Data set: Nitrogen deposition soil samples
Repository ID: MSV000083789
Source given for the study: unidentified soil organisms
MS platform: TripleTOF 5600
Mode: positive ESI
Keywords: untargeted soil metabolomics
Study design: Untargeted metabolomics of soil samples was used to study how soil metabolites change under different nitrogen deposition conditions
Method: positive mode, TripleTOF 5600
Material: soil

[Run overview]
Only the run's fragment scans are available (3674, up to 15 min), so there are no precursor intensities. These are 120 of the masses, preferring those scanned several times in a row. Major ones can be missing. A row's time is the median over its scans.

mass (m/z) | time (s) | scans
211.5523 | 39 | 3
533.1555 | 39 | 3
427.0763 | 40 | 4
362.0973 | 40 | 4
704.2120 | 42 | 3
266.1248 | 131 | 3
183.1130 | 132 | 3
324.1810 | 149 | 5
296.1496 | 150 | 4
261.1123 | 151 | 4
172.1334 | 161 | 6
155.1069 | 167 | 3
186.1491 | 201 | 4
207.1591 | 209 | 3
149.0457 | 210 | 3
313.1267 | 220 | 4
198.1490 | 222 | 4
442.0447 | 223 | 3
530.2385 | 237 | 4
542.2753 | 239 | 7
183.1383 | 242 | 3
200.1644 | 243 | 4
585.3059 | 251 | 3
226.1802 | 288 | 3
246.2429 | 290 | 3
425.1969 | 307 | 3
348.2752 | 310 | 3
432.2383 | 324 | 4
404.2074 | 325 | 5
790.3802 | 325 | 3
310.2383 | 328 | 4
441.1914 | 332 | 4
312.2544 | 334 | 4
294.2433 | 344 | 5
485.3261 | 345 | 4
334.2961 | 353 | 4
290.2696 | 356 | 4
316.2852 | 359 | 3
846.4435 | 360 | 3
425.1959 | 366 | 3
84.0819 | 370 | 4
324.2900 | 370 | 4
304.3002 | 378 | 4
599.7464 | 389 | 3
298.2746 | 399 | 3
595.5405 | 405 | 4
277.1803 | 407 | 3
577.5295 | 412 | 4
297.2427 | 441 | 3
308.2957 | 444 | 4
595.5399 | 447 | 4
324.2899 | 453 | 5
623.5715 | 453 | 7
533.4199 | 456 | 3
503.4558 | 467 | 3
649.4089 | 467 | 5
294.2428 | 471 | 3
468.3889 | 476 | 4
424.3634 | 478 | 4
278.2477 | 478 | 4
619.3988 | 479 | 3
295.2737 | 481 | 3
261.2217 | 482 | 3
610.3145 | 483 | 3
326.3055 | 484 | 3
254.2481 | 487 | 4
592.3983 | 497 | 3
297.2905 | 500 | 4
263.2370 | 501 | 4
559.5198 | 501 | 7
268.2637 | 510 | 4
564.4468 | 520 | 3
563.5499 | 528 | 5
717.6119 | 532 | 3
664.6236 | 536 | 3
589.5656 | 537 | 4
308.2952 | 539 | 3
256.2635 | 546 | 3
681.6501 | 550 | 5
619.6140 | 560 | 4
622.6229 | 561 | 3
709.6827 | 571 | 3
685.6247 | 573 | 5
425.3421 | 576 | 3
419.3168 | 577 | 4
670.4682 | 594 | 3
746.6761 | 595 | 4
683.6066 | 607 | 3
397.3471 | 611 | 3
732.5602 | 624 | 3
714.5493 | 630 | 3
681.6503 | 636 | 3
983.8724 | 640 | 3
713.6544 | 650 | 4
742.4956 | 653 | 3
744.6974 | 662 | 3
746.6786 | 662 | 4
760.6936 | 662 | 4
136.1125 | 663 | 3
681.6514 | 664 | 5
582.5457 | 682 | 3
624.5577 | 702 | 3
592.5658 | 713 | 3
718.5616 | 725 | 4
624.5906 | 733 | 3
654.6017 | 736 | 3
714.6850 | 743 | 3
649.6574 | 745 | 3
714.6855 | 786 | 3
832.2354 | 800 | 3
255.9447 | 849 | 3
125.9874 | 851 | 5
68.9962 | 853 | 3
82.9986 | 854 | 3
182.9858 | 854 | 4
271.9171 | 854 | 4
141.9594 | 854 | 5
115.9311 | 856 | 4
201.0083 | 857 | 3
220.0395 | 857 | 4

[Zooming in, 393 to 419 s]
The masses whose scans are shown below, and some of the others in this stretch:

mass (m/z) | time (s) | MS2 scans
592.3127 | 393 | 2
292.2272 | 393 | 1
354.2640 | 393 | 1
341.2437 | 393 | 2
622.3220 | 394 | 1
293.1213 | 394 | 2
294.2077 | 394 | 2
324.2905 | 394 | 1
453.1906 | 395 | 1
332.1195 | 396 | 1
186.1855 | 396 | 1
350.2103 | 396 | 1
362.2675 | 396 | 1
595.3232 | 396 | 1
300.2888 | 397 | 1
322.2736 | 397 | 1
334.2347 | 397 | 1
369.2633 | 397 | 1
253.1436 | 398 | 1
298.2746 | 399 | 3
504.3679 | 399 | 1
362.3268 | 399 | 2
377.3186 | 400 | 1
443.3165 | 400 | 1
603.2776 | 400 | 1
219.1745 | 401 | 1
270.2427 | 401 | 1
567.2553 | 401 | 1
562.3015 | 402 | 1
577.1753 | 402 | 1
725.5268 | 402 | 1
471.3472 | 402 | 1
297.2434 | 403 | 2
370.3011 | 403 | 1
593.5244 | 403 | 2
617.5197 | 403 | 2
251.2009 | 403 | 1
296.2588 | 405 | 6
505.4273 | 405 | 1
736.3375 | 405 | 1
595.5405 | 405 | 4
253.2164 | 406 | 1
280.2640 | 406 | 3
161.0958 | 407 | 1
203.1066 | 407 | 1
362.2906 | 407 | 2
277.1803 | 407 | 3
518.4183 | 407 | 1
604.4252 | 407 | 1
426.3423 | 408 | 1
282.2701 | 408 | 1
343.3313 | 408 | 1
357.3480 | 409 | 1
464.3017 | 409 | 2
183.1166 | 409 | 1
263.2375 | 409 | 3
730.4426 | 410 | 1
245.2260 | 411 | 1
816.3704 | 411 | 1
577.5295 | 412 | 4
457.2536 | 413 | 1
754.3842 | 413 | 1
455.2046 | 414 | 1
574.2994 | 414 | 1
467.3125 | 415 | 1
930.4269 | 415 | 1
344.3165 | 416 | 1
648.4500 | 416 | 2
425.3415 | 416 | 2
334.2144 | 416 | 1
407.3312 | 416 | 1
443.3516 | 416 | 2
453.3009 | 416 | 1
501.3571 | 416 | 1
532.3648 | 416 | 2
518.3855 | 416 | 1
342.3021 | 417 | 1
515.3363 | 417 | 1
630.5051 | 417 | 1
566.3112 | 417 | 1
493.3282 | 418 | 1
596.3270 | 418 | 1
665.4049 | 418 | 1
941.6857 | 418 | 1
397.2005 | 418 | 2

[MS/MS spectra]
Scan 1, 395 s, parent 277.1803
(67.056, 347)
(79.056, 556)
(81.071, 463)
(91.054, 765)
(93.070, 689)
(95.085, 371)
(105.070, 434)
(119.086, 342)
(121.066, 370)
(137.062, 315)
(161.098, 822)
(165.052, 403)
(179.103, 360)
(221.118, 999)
Likely formula C17H24O3 ([M+H]+, ion C17H25O3+).
Fragment ions:
  m/z 221.118 C13H17O3+ (C4H8 lost)
  m/z 121.066 C8H9O+
  m/z 119.086 C9H11+
  m/z 105.070 C8H9+
  m/z 95.085 C7H11+
  m/z 93.070 C7H9+
  m/z 91.054 C7H7+
  m/z 81.071 C6H9+
  m/z 79.056 C6H7+
  m/z 67.056 C5H7+

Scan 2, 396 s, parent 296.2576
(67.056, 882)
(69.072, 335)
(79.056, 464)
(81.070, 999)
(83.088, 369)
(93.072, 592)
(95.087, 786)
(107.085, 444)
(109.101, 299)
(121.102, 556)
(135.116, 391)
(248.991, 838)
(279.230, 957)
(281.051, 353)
Tentative composition C18H34NO2+.

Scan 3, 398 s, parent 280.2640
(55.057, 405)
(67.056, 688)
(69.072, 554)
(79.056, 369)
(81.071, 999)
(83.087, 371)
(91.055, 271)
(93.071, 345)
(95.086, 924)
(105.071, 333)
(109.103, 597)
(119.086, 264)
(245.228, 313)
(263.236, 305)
The ion is C18H34NO+.
Fragment ions:
  m/z 263.236 C18H31O+ (NH3 lost)
  m/z 245.228 C18H29+ (H2O + NH3 lost)
  m/z 119.086 C9H11+
  m/z 109.103 C8H13+
  m/z 105.071 C8H9+
  m/z 95.086 C7H11+
  m/z 93.071 C7H9+
  m/z 91.055 C7H7+
  m/z 83.087 C6H11+
  m/z 81.071 C6H9+
  m/z 79.056 C6H7+

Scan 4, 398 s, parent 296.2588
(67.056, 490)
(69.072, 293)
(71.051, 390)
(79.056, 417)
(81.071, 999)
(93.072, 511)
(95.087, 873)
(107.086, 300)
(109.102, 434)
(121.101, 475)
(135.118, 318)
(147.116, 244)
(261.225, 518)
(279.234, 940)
The ion is C18H34NO2+.
Fragment ions:
  m/z 279.234 C18H31O2+ (NH3 lost)
  m/z 261.225 C18H29O+ (H2O + NH3 lost)
  m/z 147.116 C11H15+
  m/z 135.118 C10H15+
  m/z 121.101 C9H13+
  m/z 109.102 C8H13+
  m/z 107.086 C8H11+
  m/z 95.087 C7H11+
  m/z 93.072 C7H9+
  m/z 81.071 C6H9+
  m/z 79.056 C6H7+
  m/z 67.056 C5H7+

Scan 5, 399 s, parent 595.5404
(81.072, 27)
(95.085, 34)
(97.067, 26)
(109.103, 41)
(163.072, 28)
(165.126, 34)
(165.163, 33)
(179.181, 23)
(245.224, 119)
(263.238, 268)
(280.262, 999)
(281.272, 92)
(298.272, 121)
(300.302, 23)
Tentative composition C36H71N2O4+.
Fragment ions:
  m/z 280.262 C18H34NO+
  m/z 263.238 C18H31O+
  m/z 245.224 C13H29N2O2+
  m/z 109.103 C8H13+

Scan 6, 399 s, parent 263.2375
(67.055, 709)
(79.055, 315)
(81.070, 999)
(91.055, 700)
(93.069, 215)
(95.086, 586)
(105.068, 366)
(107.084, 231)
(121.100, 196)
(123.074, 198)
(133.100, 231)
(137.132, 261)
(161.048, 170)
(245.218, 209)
Likely formula C18H30O ([M+H]+, ion C18H31O+). Class: Fatty Acyls.
Fragment ions:
  m/z 137.132 C10H17+
  m/z 121.100 C9H13+
  m/z 107.084 C8H11+
  m/z 95.086 C7H11+
  m/z 91.055 C7H7+
  m/z 81.070 C6H9+
  m/z 79.055 C6H7+
  m/z 67.055 C5H7+

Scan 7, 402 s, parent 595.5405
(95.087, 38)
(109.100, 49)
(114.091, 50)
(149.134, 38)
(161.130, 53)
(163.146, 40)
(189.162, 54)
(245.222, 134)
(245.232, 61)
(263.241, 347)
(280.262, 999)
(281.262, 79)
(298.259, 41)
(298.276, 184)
The ion is C36H71N2O4+.
Fragment ions:
  m/z 298.276 C18H36NO2+
  m/z 281.262 C17H33N2O+
  m/z 280.262 C18H34NO+
  m/z 245.222 C13H29N2O2+
  m/z 161.130 C7H17N2O2+
  m/z 114.091 C6H12NO+
  m/z 109.100 C8H13+

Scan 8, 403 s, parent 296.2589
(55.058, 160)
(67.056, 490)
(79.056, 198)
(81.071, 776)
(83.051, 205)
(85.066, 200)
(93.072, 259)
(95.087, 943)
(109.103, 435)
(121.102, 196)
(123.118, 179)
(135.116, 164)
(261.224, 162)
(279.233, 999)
The ion is C18H34NO2+.
Fragment ions:
  m/z 279.233 C18H31O2+ (NH3 lost)
  m/z 261.224 C18H29O+ (H2O + NH3 lost)
  m/z 135.116 C10H15+
  m/z 123.118 C9H15+
  m/z 121.102 C9H13+
  m/z 109.103 C8H13+
  m/z 95.087 C7H11+
  m/z 85.066 C5H9O+
  m/z 83.051 C5H7O+
  m/z 81.071 C6H9+
  m/z 79.056 C6H7+

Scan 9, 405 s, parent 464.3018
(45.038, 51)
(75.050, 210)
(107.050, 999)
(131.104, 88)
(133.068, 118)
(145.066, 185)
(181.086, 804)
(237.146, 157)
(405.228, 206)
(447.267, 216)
The ion is C26H42NO6+.
Fragment ions:
  m/z 405.228 C23H33O6+ (C3H9N lost)
  m/z 181.086 C10H13O3+
  m/z 145.066 C10H9O+
  m/z 107.050 C7H7O+

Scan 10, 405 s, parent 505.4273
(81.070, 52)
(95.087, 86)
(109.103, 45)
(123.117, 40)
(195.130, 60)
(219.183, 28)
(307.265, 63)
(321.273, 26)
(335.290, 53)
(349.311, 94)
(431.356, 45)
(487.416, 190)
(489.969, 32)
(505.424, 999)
Losses from the precursor: H2O to 487.416. By mass alone: 109.103 C8H13+, 95.087 C7H11+, 81.070 C6H9+.

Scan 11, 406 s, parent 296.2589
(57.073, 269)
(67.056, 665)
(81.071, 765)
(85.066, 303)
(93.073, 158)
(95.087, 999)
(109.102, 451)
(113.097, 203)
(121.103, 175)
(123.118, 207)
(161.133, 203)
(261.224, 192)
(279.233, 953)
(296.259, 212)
The ion is C18H34NO2+.
Fragment ions:
  m/z 296.259 precursor
  m/z 279.233 C18H31O2+ (NH3 lost)
  m/z 261.224 C18H29O+ (H2O + NH3 lost)
  m/z 161.133 C12H17+
  m/z 123.118 C9H15+
  m/z 121.103 C9H13+
  m/z 113.097 C7H13O+
  m/z 109.102 C8H13+
  m/z 95.087 C7H11+
  m/z 85.066 C5H9O+
  m/z 81.071 C6H9+

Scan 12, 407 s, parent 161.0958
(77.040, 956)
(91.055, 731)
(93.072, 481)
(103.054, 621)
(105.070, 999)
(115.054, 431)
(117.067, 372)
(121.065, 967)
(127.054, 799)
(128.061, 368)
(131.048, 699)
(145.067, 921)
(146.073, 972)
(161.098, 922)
The ion is C11H13O+.
Fragment ions:
  m/z 161.098 precursor
  m/z 145.067 C10H9O+ (CH4 lost)
  m/z 131.048 C9H7O+ (C2H6 lost)
  m/z 127.054 C10H7+
  m/z 121.065 C8H9O+ (C3H4 lost)
  m/z 115.054 C9H7+ (C2H6O lost)
  m/z 105.070 C8H9+ (C3H4O lost)
  m/z 103.054 C8H7+ (C3H6O lost)
  m/z 91.055 C7H7+ (C4H6O lost)
  m/z 77.040 C6H5+ (C5H8O lost)

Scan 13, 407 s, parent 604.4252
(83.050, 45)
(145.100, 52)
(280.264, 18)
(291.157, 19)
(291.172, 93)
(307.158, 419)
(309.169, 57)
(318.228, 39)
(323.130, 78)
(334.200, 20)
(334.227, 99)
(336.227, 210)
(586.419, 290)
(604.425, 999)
Losses from the precursor: H2O to 586.419. By mass alone: 83.050 C5H7O+.

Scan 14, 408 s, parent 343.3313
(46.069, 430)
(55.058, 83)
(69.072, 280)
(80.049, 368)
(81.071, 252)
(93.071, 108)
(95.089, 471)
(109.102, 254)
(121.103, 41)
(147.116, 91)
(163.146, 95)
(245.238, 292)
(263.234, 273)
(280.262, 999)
By mass alone: 109.102 C8H13+, 93.071 C7H9+, 81.071 C6H9+.

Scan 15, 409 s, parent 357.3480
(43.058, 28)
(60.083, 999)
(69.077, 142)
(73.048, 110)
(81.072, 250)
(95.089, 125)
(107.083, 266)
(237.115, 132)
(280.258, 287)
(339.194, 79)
Tentative composition C21H45N2O2+. A better scan would help confirm this. Much of the strong signal is not assigned to this ion.

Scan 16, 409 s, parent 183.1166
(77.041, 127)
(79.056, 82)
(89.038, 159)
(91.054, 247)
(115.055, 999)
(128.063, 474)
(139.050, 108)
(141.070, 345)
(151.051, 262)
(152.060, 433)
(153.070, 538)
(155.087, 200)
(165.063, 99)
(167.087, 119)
The ion is C14H15+.
Fragment ions:
  m/z 167.087 C13H11+ (CH4 lost)
  m/z 155.087 C12H11+ (C2H4 lost)
  m/z 153.070 C12H9+ (C2H6 lost)
  m/z 141.070 C11H9+ (C3H6 lost)
  m/z 115.055 C9H7+ (C5H8 lost)
  m/z 91.054 C7H7+ (C7H8 lost)
  m/z 89.038 C7H5+ (C7H10 lost)
  m/z 79.056 C6H7+

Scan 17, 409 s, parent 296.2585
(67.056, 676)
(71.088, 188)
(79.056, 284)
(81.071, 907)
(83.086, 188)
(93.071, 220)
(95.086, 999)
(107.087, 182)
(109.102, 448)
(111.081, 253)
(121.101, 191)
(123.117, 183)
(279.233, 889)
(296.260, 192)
The ion is C18H34NO2+.
Fragment ions:
  m/z 296.260 precursor
  m/z 279.233 C18H31O2+ (NH3 lost)
  m/z 123.117 C9H15+
  m/z 121.101 C9H13+
  m/z 111.081 C7H11O+
  m/z 109.102 C8H13+
  m/z 107.087 C8H11+
  m/z 95.086 C7H11+
  m/z 93.071 C7H9+
  m/z 83.086 C6H11+
  m/z 81.071 C6H9+
  m/z 79.056 C6H7+

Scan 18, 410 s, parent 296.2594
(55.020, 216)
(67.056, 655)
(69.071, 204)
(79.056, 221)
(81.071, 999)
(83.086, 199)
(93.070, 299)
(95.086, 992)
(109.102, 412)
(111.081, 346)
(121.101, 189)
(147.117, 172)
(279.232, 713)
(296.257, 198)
The ion is C18H34NO2+.
Fragment ions:
  m/z 296.257 precursor
  m/z 279.232 C18H31O2+ (NH3 lost)
  m/z 147.117 C11H15+
  m/z 121.101 C9H13+
  m/z 111.081 C7H11O+
  m/z 109.102 C8H13+
  m/z 95.086 C7H11+
  m/z 93.070 C7H9+
  m/z 83.086 C6H11+
  m/z 81.071 C6H9+
  m/z 69.071 C5H9+
  m/z 67.056 C5H7+

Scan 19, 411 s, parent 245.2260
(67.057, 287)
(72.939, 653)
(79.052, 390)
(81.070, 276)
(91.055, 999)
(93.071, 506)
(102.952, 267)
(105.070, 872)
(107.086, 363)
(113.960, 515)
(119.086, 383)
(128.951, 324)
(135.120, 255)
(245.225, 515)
Comes out with scan 6, and the two masses fit one molecule, C18H30O, as [M+H]+ there and [M+H-H2O]+ here. The ion is then C18H29+.
Fragment ions:
  m/z 245.225 precursor
  m/z 119.086 C9H11+
  m/z 107.086 C8H11+
  m/z 105.070 C8H9+
  m/z 93.071 C7H9+
  m/z 91.055 C7H7+
  m/z 81.070 C6H9+

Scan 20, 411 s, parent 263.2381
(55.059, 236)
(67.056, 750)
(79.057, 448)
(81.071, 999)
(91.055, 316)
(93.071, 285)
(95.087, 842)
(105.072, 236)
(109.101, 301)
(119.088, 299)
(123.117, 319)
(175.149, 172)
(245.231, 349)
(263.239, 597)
Tentative composition C18H31O+.
Fragment ions:
  m/z 263.239 precursor
  m/z 175.149 C13H19+ (C5H12O lost)
  m/z 123.117 C9H15+
  m/z 109.101 C8H13+
  m/z 95.087 C7H11+
  m/z 93.071 C7H9+
  m/z 91.055 C7H7+
  m/z 81.071 C6H9+
  m/z 67.056 C5H7+

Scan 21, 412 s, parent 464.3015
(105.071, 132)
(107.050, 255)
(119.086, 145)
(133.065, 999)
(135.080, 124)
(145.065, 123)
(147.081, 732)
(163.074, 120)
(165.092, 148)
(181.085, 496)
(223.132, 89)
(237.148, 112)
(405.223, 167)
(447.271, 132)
The ion is C26H42NO6+.
Fragment ions:
  m/z 447.271 C26H39O6+ (NH3 lost)
  m/z 237.148 C14H21O3+
  m/z 223.132 C13H19O3+
  m/z 181.085 C10H13O3+
  m/z 165.092 C10H13O2+
  m/z 147.081 C10H11O+
  m/z 145.065 C10H9O+
  m/z 135.080 C9H11O+
  m/z 133.065 C9H9O+
  m/z 119.086 C9H11+
  m/z 107.050 C7H7O+
  m/z 105.071 C8H9+

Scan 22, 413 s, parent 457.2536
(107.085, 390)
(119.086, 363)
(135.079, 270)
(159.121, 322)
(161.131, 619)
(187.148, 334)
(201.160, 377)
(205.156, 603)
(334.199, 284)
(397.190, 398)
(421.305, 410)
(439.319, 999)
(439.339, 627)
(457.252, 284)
By mass alone: 119.086 C9H11+.

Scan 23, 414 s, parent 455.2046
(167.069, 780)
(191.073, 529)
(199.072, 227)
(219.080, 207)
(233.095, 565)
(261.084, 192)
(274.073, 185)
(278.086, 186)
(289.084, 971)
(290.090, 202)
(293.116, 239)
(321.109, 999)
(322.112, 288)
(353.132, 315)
Tentative composition C26H31O7+. A better scan would help confirm this. Much of the strong signal is not assigned to this ion.

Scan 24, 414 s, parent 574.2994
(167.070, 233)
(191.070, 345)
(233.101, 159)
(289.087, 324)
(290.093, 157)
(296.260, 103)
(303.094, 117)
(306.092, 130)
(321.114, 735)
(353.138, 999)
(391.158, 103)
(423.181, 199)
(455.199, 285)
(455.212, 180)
The ion is C31H44NO9+. Class: 2-arylbenzofuran flavonoids.
Fragment ions:
  m/z 353.138 C21H21O5+
  m/z 306.092 C22H12NO+
  m/z 296.260 C18H34NO2+
  m/z 289.087 C19H13O3+
  m/z 233.101 C10H17O6+
  m/z 191.070 C11H11O3+
  m/z 167.070 C9H11O3+

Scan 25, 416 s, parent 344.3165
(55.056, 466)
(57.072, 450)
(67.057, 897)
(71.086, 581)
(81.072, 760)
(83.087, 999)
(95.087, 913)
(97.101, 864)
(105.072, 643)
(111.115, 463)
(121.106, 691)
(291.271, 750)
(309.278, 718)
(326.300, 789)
Tentative composition C20H42NO3+. A better scan would help confirm this. Much of the strong signal is not assigned to this ion.

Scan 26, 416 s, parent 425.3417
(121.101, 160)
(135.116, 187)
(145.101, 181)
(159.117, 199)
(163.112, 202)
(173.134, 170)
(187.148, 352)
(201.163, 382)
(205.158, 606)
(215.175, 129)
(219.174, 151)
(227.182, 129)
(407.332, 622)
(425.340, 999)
The ion is C29H45O2+.
Fragment ions:
  m/z 425.340 precursor
  m/z 407.332 C29H43O+ (H2O lost)
  m/z 227.182 C17H23+
  m/z 219.174 C15H23O+
  m/z 205.158 C14H21O+
  m/z 201.163 C15H21+
  m/z 187.148 C14H19+
  m/z 173.134 C13H17+
  m/z 163.112 C11H15O+
  m/z 159.117 C12H15+
  m/z 145.101 C11H13+
  m/z 135.116 C10H15+
  m/z 121.101 C9H13+

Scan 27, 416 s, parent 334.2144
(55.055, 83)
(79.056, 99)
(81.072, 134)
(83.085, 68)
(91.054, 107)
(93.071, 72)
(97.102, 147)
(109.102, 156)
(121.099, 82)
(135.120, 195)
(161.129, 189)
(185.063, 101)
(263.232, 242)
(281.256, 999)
By mass alone: 109.102 C8H13+, 97.102 C7H13+, 93.071 C7H9+, 83.085 C6H11+, 79.056 C6H7+, 55.055 C4H7+.

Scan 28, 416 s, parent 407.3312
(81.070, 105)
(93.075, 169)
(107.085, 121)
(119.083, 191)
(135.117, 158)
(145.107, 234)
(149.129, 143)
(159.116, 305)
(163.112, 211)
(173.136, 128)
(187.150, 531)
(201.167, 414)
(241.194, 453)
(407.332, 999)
Tentative composition C29H43O+. May be an in-source fragment.
Fragment ions:
  m/z 407.332 precursor
  m/z 241.194 C18H25+
  m/z 187.150 C14H19+
  m/z 163.112 C11H15O+
  m/z 159.116 C12H15+
  m/z 135.117 C10H15+
  m/z 107.085 C8H11+
  m/z 81.070 C6H9+

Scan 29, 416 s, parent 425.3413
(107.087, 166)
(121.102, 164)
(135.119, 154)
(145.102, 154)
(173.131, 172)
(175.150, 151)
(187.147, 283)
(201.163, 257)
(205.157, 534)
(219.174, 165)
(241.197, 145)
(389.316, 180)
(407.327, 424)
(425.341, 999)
Likely formula C29H44O2 ([M+H]+, ion C29H45O2+).
Fragment ions:
  m/z 425.341 precursor
  m/z 241.197 C18H25+
  m/z 219.174 C15H23O+
  m/z 201.163 C15H21+
  m/z 187.147 C14H19+
  m/z 175.150 C13H19+
  m/z 173.131 C13H17+
  m/z 145.102 C11H13+
  m/z 135.119 C10H15+
  m/z 121.102 C9H13+
  m/z 107.087 C8H11+

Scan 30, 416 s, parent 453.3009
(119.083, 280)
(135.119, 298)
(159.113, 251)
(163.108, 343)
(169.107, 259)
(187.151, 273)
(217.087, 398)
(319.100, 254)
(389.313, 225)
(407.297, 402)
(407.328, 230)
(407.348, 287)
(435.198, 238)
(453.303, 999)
Tentative composition C29H41O4+.

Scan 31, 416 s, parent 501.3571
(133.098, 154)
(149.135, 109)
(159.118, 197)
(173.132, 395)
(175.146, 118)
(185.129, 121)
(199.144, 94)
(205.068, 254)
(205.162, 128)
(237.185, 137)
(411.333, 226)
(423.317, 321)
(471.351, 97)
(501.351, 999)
By mass alone: 159.118 C12H15+.

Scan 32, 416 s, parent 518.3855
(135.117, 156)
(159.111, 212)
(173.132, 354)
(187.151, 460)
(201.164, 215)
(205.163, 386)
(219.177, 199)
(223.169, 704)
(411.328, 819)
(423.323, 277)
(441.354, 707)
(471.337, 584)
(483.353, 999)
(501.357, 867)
Tentative composition C31H52NO5+.
Fragment ions:
  m/z 501.357 C31H49O5+ (NH3 lost)
  m/z 423.323 C29H43O2+
  m/z 411.328 C28H43O2+
  m/z 223.169 C14H23O2+
  m/z 219.177 C15H23O+
  m/z 201.164 C15H21+
  m/z 173.132 C13H17+
  m/z 135.117 C10H15+

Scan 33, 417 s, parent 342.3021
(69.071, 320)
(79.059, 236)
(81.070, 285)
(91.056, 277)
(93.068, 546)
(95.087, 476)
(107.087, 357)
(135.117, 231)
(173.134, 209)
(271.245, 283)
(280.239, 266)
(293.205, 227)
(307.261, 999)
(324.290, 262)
Tentative composition C20H40NO3+.

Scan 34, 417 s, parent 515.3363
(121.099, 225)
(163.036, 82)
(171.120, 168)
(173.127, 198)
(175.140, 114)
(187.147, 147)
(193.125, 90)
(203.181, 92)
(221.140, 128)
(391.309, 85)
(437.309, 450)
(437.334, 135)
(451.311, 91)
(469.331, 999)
Tentative composition C31H47O6+.
Fragment ions:
  m/z 469.331 C30H45O4+ (CH2O2 lost)
  m/z 437.309 C29H41O3+ (C2H6O3 lost)
  m/z 203.181 C15H23+
  m/z 187.147 C14H19+

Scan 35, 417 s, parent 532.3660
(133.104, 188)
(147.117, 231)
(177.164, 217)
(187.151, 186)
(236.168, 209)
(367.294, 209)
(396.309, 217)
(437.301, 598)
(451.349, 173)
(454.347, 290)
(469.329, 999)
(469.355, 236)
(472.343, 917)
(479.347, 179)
Losses from the precursor: C2H4O2 to 472.343.

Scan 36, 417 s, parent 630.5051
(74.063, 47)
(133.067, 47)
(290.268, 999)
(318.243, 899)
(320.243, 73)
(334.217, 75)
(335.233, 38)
Candidate ion formulas, none certain: C39H68NO5+ 0.09.

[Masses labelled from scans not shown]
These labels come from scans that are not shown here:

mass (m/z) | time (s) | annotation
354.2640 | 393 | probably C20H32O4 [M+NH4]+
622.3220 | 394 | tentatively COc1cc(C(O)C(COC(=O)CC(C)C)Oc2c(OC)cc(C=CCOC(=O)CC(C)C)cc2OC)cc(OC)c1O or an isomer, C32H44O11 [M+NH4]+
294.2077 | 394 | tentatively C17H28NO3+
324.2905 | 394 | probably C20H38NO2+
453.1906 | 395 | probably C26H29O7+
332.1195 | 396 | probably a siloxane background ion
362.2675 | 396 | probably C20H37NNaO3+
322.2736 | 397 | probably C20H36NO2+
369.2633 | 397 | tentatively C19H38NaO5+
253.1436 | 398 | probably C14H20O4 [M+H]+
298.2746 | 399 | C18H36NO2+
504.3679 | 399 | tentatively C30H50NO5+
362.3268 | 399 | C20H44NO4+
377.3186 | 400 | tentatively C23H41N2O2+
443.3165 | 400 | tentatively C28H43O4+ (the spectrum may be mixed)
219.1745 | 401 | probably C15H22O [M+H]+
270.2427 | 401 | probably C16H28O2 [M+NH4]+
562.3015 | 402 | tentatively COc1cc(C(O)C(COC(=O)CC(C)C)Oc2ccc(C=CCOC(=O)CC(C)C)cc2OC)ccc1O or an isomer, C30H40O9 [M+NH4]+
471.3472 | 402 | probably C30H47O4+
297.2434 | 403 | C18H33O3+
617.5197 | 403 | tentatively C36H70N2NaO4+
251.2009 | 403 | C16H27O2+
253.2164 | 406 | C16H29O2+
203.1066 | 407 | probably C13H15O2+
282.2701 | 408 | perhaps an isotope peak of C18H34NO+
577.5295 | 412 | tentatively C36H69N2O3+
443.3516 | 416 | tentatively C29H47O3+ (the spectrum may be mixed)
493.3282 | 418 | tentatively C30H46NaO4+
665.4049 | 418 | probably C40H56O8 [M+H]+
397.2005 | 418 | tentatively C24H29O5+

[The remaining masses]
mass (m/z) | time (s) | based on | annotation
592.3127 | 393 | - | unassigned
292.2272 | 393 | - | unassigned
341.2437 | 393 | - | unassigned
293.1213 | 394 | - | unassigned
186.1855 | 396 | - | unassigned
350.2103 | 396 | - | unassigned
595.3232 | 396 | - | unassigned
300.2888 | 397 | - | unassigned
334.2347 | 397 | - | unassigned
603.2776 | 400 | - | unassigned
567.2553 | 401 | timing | probably [M+Na]+ of the molecule that gives 562.3015 (C30H40O9)
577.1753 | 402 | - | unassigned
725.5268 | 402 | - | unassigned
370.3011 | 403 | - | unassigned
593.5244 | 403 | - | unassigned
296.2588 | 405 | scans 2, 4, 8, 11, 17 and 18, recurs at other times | tentatively C18H34NO2+ (perhaps background, or a peak's tail)
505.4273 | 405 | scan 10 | unassigned
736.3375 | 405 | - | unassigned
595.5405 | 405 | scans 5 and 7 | tentatively C36H71N2O4+
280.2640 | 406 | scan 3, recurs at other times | C18H34NO+ (perhaps background, or a peak's tail)
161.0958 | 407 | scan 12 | C11H13O+
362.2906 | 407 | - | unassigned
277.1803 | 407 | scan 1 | probably C17H24O3 [M+H]+
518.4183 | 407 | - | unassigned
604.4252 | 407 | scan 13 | unassigned
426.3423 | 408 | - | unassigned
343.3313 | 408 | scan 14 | unassigned
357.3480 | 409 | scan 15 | tentatively C21H45N2O2+ (the spectrum may be mixed)
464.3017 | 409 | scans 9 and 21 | C26H42NO6+
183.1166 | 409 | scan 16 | C14H15+
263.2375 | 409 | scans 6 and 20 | probably C18H30O [M+H]+
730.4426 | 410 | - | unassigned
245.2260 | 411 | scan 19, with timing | probably [M+H-H2O]+ of the molecule that gives 263.2375 (C18H30O)
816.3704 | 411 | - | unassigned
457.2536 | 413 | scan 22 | unassigned
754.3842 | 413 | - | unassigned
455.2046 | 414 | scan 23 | tentatively C26H31O7+ (the spectrum may be mixed)
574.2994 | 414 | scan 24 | C31H44NO9+
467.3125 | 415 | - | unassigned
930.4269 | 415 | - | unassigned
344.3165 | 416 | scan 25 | tentatively C20H42NO3+ (the spectrum may be mixed)
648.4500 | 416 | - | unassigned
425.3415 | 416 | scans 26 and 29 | probably C29H44O2 [M+H]+
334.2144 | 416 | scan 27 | unassigned
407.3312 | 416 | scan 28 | tentatively C29H43O+
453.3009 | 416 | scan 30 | tentatively C29H41O4+
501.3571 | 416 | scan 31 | unassigned
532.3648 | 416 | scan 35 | unassigned
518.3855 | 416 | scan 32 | tentatively C31H52NO5+
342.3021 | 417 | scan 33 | tentatively C20H40NO3+
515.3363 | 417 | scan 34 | tentatively C31H47O6+
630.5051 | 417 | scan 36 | unassigned
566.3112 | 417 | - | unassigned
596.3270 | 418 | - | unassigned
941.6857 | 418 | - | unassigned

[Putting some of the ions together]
- At 402 s, 2 masses probably come from one molecule, tentatively COc1cc(C(O)C(COC(=O)CC(C)C)Oc2ccc(C=CCOC(=O)CC(C)C)cc2OC)ccc1O or an isomer (C30H40O9): 562.3015 [M+NH4]+ and 567.2553 [M+Na]+.
- At 409 s, 2 masses probably come from one molecule, C18H30O: 263.2375 [M+H]+ and 245.2260 [M+H-H2O]+.